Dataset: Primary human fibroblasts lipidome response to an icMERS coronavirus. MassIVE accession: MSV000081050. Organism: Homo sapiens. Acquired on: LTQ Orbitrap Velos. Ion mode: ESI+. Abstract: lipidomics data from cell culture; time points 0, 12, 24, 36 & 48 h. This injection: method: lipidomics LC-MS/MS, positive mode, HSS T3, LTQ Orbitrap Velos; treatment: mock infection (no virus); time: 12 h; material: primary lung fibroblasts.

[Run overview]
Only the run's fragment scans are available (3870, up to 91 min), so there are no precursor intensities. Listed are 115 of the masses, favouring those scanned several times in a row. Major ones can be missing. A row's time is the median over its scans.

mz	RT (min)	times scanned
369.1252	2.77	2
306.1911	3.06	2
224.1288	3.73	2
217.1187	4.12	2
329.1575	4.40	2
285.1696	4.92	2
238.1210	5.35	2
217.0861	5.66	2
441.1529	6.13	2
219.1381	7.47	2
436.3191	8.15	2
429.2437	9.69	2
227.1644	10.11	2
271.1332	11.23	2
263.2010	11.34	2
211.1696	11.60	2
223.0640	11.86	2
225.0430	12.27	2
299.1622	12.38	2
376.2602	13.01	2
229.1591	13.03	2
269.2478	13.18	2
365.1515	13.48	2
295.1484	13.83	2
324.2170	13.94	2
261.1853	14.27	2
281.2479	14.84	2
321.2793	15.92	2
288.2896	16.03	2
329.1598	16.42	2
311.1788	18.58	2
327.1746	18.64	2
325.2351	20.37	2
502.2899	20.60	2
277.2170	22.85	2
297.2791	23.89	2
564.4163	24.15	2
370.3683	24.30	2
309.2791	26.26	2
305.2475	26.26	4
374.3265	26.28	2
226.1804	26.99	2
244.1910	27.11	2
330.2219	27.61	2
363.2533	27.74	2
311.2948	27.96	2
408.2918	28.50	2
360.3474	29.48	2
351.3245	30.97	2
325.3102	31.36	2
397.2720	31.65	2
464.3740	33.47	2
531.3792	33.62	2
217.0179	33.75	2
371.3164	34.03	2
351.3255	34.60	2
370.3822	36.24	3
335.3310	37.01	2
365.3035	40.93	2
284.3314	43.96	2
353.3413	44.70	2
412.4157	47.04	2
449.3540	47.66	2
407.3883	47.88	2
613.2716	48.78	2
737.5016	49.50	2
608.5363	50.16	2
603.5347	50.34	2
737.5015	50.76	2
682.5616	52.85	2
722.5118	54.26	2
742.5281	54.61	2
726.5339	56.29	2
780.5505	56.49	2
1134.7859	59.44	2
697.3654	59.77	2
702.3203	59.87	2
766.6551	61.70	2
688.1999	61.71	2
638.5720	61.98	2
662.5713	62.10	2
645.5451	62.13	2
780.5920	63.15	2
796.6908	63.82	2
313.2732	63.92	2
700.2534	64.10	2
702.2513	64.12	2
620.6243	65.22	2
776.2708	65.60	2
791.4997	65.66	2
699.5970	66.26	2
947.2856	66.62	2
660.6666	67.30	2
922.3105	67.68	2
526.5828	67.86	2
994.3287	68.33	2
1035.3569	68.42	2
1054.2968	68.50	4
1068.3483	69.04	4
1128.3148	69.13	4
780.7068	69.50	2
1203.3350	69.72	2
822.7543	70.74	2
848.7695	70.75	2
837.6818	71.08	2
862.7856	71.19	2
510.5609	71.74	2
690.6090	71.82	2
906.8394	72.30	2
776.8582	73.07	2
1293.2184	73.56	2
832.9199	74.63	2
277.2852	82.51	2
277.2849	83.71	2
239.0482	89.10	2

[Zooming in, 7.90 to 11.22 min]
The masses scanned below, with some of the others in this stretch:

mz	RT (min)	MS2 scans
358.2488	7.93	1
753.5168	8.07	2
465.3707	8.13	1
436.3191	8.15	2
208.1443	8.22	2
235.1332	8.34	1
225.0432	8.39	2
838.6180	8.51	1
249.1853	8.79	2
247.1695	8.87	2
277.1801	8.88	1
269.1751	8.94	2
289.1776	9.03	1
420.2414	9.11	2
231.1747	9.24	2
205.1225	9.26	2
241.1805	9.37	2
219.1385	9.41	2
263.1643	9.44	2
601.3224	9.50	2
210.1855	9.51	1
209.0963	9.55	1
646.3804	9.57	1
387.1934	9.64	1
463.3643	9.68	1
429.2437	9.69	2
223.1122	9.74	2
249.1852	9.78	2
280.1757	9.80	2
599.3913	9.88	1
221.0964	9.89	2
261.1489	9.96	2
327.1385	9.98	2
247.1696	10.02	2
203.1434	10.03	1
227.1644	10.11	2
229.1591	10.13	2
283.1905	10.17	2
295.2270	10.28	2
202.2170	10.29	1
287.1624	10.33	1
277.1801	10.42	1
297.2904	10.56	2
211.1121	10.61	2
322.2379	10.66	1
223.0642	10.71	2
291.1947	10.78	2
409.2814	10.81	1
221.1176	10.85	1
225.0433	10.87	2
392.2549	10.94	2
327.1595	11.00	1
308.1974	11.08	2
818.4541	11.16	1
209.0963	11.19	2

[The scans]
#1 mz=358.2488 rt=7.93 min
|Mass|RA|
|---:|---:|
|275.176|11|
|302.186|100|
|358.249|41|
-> Likely formula C21H31N3O2 ([M+H]+, ion C21H32N3O2+). Confidence 0.97.
Peaks: 275.176 = C16H23N2O2+ (loss of C5H9N); 302.186 = C17H24N3O2+ (loss of C4H8); 358.249 = C21H32N3O2+ precursor

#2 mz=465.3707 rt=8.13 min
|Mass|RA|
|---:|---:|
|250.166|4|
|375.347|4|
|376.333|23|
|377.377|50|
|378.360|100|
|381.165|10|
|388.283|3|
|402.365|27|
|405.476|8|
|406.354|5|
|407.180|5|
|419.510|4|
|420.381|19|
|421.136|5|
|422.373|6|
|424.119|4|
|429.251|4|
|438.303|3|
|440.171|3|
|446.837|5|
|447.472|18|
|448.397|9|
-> Tentative composition C30H50NaO2+. Much of the strong signal is not assigned to this ion.

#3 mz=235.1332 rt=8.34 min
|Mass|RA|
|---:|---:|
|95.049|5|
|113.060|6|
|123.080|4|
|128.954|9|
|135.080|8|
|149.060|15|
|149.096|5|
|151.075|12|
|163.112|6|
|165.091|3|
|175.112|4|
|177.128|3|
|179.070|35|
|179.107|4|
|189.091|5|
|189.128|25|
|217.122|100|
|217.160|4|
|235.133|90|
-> Likely formula C14H18O3 ([M+H]+, ion C14H19O3+). Confidence 0.98.
Chance of each structure for C14H18O3 [M+H]+: CCOc1ccc(C2(C(=O)O)CC2(C)C)cc1 0.06; 3-(4-ethoxyphenyl)-4-methylpent-2-enoic acid, CCOc1ccc(C(=CC(=O)O)C(C)C)cc1 0.04; other 0.90
Peaks: 95.049 = C6H7O+; 113.060 = C6H9O2+; 123.080 = C8H11O+; 135.080 = C9H11O+; 149.060 = C9H9O2+ (loss of C5H10O); 149.096 = C10H13O+ (loss of C4H6O2); 151.075 = C9H11O2+ (loss of C5H8O); 163.112 = C11H15O+ (loss of C3H4O2); 179.070 = C10H11O3+ (loss of C4H8); 179.107 = C11H15O2+ (loss of C3H4O); 189.091 = C12H13O2+ (loss of C2H6O); 189.128 = C13H17O+ (loss of CH2O2); 217.122 = C14H17O2+ (loss of H2O); 235.133 = C14H19O3+ precursor

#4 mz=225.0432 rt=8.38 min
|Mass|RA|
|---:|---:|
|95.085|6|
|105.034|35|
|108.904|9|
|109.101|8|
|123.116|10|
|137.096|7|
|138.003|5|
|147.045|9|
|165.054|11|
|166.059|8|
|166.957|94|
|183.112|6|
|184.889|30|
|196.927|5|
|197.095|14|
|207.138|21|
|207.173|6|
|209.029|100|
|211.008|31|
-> Formula: undetermined. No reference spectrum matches.

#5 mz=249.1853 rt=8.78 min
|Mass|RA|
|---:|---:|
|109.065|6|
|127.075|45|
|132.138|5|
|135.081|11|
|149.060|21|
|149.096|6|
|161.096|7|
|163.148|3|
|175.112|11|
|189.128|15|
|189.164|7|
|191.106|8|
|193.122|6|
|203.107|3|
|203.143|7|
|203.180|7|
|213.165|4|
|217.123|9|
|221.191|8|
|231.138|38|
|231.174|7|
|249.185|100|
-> Likely formula C16H24O2 ([M+H]+, ion C16H25O2+). Confidence 0.94.
Peaks: 109.065 = C7H9O+; 127.075 = C7H11O2+; 135.081 = C9H11O+; 149.060 = C9H9O2+; 149.096 = C10H13O+; 161.096 = C11H13O+ (loss of C5H12O); 163.148 = C12H19+ (loss of C4H6O2); 175.112 = C12H15O+ (loss of C4H10O); 189.128 = C13H17O+ (loss of C3H8O); 189.164 = C14H21+ (loss of C2H4O2); 191.106 = C12H15O2+ (loss of C4H10); 193.122 = C12H17O2+ (loss of C4H8); 203.143 = C14H19O+ (loss of C2H6O); 203.180 = C15H23+ (loss of CH2O2); 213.165 = C16H21+ (loss of 2 H2O); 221.191 = C15H25O+ (loss of CO); 231.174 = C16H23O+ (loss of H2O); 249.185 = C16H25O2+ precursor

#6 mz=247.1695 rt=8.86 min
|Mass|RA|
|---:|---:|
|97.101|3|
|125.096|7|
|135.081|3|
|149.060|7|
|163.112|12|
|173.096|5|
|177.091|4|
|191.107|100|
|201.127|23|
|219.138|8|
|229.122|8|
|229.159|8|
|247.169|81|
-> The ion is C16H23O2+. Confidence 1.00.
Peaks: 125.096 = C8H13O+; 149.060 = C9H9O2+ (loss of C7H14); 163.112 = C11H15O+ (loss of C5H8O); 173.096 = C12H13O+ (loss of C4H10O); 191.107 = C12H15O2+ (loss of C4H8); 201.127 = C14H17O+ (loss of C2H6O); 219.138 = C14H19O2+ (loss of C2H4); 229.159 = C16H21O+ (loss of H2O); 247.169 = C16H23O2+ precursor

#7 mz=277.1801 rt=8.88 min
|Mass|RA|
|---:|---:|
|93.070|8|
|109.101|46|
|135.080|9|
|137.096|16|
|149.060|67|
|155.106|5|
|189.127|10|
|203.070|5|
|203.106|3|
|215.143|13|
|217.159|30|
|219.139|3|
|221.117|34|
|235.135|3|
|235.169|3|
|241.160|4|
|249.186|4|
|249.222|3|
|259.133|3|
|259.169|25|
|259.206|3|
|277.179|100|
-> The ion is C17H25O3+. Confidence 1.00.
Peaks: 93.070 = C7H9+; 109.101 = C8H13+; 135.080 = C9H11O+; 137.096 = C9H13O+; 149.060 = C9H9O2+; 155.106 = C9H15O2+; 189.127 = C13H17O+ (loss of C4H8O2); 203.106 = C13H15O2+ (loss of C4H10O); 215.143 = C15H19O+ (loss of C2H6O2); 217.159 = C15H21O+ (loss of C2H4O2); 219.139 = C14H19O2+ (loss of C3H6O); 221.117 = C13H17O3+ (loss of C4H8); 235.169 = C15H23O2+ (loss of C2H2O); 241.160 = C17H21O+ (loss of 2 H2O); 249.186 = C16H25O2+ (loss of CO); 259.169 = C17H23O2+ (loss of H2O); 277.179 = C17H25O3+ precursor

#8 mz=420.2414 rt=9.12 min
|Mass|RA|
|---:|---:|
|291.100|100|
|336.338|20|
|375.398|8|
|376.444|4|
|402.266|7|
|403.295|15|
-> The ion is C20H38NO6S+. A better scan would help confirm this. Much of the strong signal is not assigned to this ion.

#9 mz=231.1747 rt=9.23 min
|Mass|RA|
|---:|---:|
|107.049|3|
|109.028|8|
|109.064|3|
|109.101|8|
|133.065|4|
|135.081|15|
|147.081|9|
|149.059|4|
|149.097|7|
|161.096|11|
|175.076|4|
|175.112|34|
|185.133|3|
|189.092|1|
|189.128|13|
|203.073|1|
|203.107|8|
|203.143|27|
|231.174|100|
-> The ion is C16H23O+. Confidence 0.99.
Peaks: 107.049 = C7H7O+; 109.064 = C7H9O+; 109.101 = C8H13+; 133.065 = C9H9O+ (loss of C7H14); 135.081 = C9H11O+ (loss of C7H12); 147.081 = C10H11O+ (loss of C6H12); 149.097 = C10H13O+ (loss of C6H10); 161.096 = C11H13O+ (loss of C5H10); 175.112 = C12H15O+ (loss of C4H8); 185.133 = C14H17+ (loss of C2H6O); 189.128 = C13H17O+ (loss of C3H6); 203.143 = C14H19O+ (loss of C2H4); 231.174 = C16H23O+ precursor

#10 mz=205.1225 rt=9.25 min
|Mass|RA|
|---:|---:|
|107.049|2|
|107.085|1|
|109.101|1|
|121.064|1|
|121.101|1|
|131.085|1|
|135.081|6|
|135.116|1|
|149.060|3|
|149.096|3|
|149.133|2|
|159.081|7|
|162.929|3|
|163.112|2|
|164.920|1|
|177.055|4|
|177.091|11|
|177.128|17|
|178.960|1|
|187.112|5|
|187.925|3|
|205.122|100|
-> The ion is C13H17O2+. Confidence 0.99.
Peaks: 107.049 = C7H7O+ (loss of C6H10O); 107.085 = C8H11+ (loss of C5H6O2); 109.101 = C8H13+ (loss of C5H4O2); 121.101 = C9H13+ (loss of C4H4O2); 131.085 = C10H11+ (loss of C3H6O2); 135.081 = C9H11O+ (loss of C4H6O); 135.116 = C10H15+ (loss of C3H2O2); 149.060 = C9H9O2+ (loss of C4H8); 149.096 = C10H13O+ (loss of C3H4O); 149.133 = C11H17+ (loss of C2O2); 159.081 = C11H11O+ (loss of C2H6O); 163.112 = C11H15O+ (loss of C2H2O); 177.091 = C11H13O2+ (loss of C2H4); 177.128 = C12H17O+ (loss of CO); 187.112 = C13H15O+ (loss of H2O); 205.122 = C13H17O2+ precursor

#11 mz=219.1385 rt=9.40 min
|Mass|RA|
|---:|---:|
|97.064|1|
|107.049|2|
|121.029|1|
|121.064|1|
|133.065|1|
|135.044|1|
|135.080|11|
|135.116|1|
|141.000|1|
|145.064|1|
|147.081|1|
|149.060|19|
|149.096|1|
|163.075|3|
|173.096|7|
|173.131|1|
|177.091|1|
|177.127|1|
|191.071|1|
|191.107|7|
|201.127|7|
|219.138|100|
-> The ion is C14H19O2+. Confidence 1.00.
Peaks: 107.049 = C7H7O+; 121.029 = C7H5O2+ (loss of C7H14); 135.044 = C8H7O2+ (loss of C6H12); 135.080 = C9H11O+ (loss of C5H8O); 145.064 = C10H9O+ (loss of C4H10O); 149.060 = C9H9O2+ (loss of C5H10); 149.096 = C10H13O+ (loss of C4H6O); 163.075 = C10H11O2+ (loss of C4H8); 173.096 = C12H13O+ (loss of C2H6O); 177.091 = C11H13O2+ (loss of C3H6); 177.127 = C12H17O+ (loss of C2H2O); 191.107 = C12H15O2+ (loss of C2H4); 201.127 = C14H17O+ (loss of H2O); 219.138 = C14H19O2+ precursor

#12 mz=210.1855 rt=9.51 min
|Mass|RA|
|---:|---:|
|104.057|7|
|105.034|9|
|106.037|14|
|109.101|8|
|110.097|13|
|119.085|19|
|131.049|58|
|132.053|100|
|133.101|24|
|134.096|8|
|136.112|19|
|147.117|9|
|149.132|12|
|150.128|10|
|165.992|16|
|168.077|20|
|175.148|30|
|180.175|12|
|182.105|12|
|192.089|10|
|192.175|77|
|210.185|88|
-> The ion is C13H24NO+.

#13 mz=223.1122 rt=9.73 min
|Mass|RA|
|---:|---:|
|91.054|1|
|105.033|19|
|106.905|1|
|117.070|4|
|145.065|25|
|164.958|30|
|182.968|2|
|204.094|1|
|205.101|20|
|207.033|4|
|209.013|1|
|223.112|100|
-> Likely formula C16H14O ([M+H]+, ion C16H15O+). Confidence 0.90.
Chance of each structure for C16H14O [M+H]+: Dypnone, CC(=CC(=O)c1ccccc1)c1ccccc1 0.27; 2-methyl-1,3-diphenylprop-2-en-1-one, CC(=Cc1ccccc1)C(=O)c1ccccc1 0.04; other 0.69
Peaks: 91.054 = C7H7+; 105.033 = C7H5O+; 117.070 = C9H9+; 145.065 = C10H9O+ (loss of C6H6); 205.101 = C16H13+ (loss of H2O); 223.112 = C16H15O+ precursor

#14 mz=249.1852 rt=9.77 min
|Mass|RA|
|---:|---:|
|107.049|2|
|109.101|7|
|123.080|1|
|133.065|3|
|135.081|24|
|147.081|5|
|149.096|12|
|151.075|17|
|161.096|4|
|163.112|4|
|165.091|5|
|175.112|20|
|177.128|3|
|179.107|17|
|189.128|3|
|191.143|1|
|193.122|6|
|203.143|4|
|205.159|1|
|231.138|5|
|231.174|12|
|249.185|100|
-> The ion is C16H25O2+. Confidence 1.00.
Peaks: 107.049 = C7H7O+; 109.101 = C8H13+; 123.080 = C8H11O+; 133.065 = C9H9O+; 135.081 = C9H11O+; 147.081 = C10H11O+; 149.096 = C10H13O+; 151.075 = C9H11O2+ (loss of C7H14); 161.096 = C11H13O+ (loss of C5H12O); 163.112 = C11H15O+ (loss of C5H10O); 165.091 = C10H13O2+ (loss of C6H12); 175.112 = C12H15O+ (loss of C4H10O); 177.128 = C12H17O+ (loss of C4H8O); 179.107 = C11H15O2+ (loss of C5H10); 189.128 = C13H17O+ (loss of C3H8O); 191.143 = C13H19O+ (loss of C3H6O); 193.122 = C12H17O2+ (loss of C4H8); 203.143 = C14H19O+ (loss of C2H6O); 205.159 = C14H21O+ (loss of C2H4O); 231.174 = C16H23O+ (loss of H2O); 249.185 = C16H25O2+ precursor

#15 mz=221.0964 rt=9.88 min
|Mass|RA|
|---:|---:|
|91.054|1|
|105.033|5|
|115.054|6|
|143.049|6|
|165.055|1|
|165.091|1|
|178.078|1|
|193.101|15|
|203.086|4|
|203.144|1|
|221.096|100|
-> The ion is C16H13O+. Confidence 1.00.
Peaks: 91.054 = C7H7+; 105.033 = C7H5O+; 115.054 = C9H7+; 143.049 = C10H7O+ (loss of C6H6); 193.101 = C15H13+ (loss of CO); 203.086 = C16H11+ (loss of H2O); 221.096 = C16H13O+ precursor

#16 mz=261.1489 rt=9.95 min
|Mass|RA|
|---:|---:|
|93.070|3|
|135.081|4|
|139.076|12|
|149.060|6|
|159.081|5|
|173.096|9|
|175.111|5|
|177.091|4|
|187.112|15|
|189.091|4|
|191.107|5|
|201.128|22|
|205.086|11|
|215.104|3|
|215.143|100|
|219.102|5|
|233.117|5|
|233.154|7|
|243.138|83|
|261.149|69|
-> Likely formula C16H20O3 ([M+H]+, ion C16H21O3+). Confidence 0.86.
Peaks: 135.081 = C9H11O+; 139.076 = C8H11O2+; 149.060 = C9H9O2+; 159.081 = C11H11O+; 173.096 = C12H13O+ (loss of C4H8O2); 175.111 = C12H15O+ (loss of C4H6O2); 187.112 = C13H15O+ (loss of C3H6O2); 191.107 = C12H15O2+ (loss of C4H6O); 201.128 = C14H17O+ (loss of C2H4O2); 205.086 = C12H13O3+ (loss of C4H8); 215.143 = C15H19O+ (loss of CH2O2); 219.102 = C13H15O3+ (loss of C3H6); 233.117 = C14H17O3+ (loss of C2H4); 233.154 = C15H21O2+ (loss of CO); 243.138 = C16H19O2+ (loss of H2O); 261.149 = C16H21O3+ precursor

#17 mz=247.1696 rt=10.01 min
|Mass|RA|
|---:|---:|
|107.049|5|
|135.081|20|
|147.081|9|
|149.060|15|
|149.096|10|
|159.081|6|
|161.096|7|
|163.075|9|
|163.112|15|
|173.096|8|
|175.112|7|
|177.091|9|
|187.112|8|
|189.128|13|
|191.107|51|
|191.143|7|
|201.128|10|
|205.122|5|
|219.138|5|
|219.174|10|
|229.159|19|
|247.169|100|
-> The ion is C16H23O2+. Confidence 1.00.
Peaks: 107.049 = C7H7O+; 135.081 = C9H11O+; 147.081 = C10H11O+; 149.060 = C9H9O2+ (loss of C7H14); 149.096 = C10H13O+ (loss of C6H10O); 159.081 = C11H11O+ (loss of C5H12O); 161.096 = C11H13O+ (loss of C5H10O); 163.075 = C10H11O2+ (loss of C6H12); 163.112 = C11H15O+ (loss of C5H8O); 173.096 = C12H13O+ (loss of C4H10O); 175.112 = C12H15O+ (loss of C4H8O); 177.091 = C11H13O2+ (loss of C5H10); 187.112 = C13H15O+ (loss of C3H8O); 189.128 = C13H17O+ (loss of C3H6O); 191.107 = C12H15O2+ (loss of C4H8); 191.143 = C13H19O+ (loss of C3H4O); 201.128 = C14H17O+ (loss of C2H6O); 205.122 = C13H17O2+ (loss of C3H6); 219.138 = C14H19O2+ (loss of C2H4); 219.174 = C15H23O+ (loss of CO); 229.159 = C16H21O+ (loss of H2O); 247.169 = C16H23O2+ precursor

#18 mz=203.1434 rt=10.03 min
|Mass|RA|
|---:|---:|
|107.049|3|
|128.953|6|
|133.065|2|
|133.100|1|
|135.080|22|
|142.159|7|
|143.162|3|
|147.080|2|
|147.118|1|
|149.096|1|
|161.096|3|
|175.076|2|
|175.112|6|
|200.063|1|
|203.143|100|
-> Tentative composition C14H19O+. Confidence 0.85.
Peaks: 107.049 = C7H7O+ (loss of C7H12); 133.065 = C9H9O+ (loss of C5H10); 135.080 = C9H11O+ (loss of C5H8); 147.080 = C10H11O+ (loss of C4H8); 161.096 = C11H13O+ (loss of C3H6); 175.112 = C12H15O+ (loss of C2H4); 203.143 = C14H19O+ precursor

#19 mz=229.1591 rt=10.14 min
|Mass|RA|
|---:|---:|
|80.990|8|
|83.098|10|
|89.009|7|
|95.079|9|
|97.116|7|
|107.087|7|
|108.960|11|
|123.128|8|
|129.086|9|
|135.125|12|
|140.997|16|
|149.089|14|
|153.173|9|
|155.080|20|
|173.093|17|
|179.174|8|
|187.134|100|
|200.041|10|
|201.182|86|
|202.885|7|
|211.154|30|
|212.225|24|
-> The ion is C16H21O+. A better scan would help confirm this. Much of the strong signal is not assigned to this ion.

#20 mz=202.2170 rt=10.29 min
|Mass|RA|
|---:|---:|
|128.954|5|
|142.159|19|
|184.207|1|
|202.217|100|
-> Likely formula C12H27NO ([M+H]+, ion C12H28NO+). Confidence 0.86.
Peaks: 142.159 = C9H20N+ (loss of C3H8O); 184.207 = C12H26N+ (loss of H2O); 202.217 = C12H28NO+ precursor

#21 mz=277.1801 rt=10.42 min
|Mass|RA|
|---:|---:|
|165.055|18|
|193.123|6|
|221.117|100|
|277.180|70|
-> The ion is C17H25O3+. Confidence 1.00.
Peaks: 165.055 = C9H9O3+; 193.123 = C12H17O2+ (loss of C5H8O); 221.117 = C13H17O3+ (loss of C4H8); 277.180 = C17H25O3+ precursor

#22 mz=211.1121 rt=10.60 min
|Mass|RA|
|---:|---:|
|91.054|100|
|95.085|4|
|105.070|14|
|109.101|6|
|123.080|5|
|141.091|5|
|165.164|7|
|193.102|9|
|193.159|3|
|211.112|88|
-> Likely formula C15H14O ([M+H]+, ion C15H15O+). Confidence 0.99. Likely class: Linear 1,3-diarylpropanoids.
Peaks: 91.054 = C7H7+; 105.070 = C8H9+; 123.080 = C8H11O+ (loss of C7H4); 193.102 = C15H13+ (loss of H2O); 211.112 = C15H15O+ precursor

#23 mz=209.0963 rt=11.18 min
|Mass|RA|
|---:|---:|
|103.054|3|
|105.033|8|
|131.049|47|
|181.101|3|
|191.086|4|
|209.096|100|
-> C15H12O, seen as [M+H]+. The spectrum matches Chalcone, O=C(C=Cc1ccccc1)c1ccccc1 (MSI level 2). (Phenylpropanoids and polyketides / Linear 1,3-diarylpropanoids).
Peaks: 103.054 = C8H7+ from *C=Cc1ccccc1; 105.033 = C7H5O+ benzoyl; 131.049 = C9H7O+ (loss of C6H6); 181.101 = C14H13+ (loss of CO); 191.086 = C15H11+ (loss of H2O); 209.096 = C15H13O+ precursor

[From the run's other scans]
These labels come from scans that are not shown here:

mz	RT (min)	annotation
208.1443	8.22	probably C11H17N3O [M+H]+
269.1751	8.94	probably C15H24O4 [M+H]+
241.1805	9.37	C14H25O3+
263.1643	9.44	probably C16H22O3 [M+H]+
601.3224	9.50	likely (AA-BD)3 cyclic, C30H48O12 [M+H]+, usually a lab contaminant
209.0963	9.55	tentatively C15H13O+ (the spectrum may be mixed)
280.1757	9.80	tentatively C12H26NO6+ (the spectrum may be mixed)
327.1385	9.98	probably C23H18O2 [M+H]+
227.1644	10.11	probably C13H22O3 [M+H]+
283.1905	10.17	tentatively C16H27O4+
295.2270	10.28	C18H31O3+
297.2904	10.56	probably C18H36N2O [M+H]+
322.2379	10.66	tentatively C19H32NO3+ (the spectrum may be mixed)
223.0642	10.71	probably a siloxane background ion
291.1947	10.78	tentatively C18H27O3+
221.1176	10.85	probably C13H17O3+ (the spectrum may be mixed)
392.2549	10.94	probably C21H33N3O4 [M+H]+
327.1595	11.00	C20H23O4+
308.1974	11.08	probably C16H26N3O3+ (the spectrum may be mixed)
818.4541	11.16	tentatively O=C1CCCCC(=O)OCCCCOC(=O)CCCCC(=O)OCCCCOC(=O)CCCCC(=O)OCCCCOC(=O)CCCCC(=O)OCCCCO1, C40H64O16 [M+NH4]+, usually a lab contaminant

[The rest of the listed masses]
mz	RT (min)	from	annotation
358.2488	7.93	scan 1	probably C21H31N3O2 [M+H]+
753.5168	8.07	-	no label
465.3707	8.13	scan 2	tentatively C30H50NaO2+ (the spectrum may be mixed)
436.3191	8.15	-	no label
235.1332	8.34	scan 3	probably C14H18O3 [M+H]+
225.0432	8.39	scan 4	no label
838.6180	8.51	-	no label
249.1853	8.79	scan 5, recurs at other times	probably C16H24O2 [M+H]+ (perhaps background, or a peak's tail)
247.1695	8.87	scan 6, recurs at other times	C16H23O2+ (perhaps background, or a peak's tail)
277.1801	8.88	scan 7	C17H25O3+
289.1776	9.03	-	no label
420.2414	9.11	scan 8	probably C20H38NO6S+ (the spectrum may be mixed)
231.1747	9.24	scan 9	C16H23O+
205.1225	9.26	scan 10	C13H17O2+
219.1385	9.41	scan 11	C14H19O2+
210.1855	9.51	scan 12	probably C13H24NO+
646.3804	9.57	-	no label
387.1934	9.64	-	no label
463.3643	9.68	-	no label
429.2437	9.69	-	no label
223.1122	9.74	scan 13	probably C16H14O [M+H]+
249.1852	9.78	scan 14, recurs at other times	C16H25O2+ (perhaps background, or a peak's tail)
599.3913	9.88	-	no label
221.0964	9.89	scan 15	C16H13O+
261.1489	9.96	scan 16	probably C16H20O3 [M+H]+
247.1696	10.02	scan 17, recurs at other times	C16H23O2+ (perhaps background, or a peak's tail)
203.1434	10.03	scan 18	tentatively C14H19O+
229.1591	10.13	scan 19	probably C16H21O+ (the spectrum may be mixed)
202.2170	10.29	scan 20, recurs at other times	probably C12H27NO [M+H]+ (perhaps background, or a peak's tail)
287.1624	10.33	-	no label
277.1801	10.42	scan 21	C17H25O3+
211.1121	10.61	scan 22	probably C15H14O [M+H]+
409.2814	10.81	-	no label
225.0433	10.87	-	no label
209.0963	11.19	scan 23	putatively Chalcone, C15H12O [M+H]+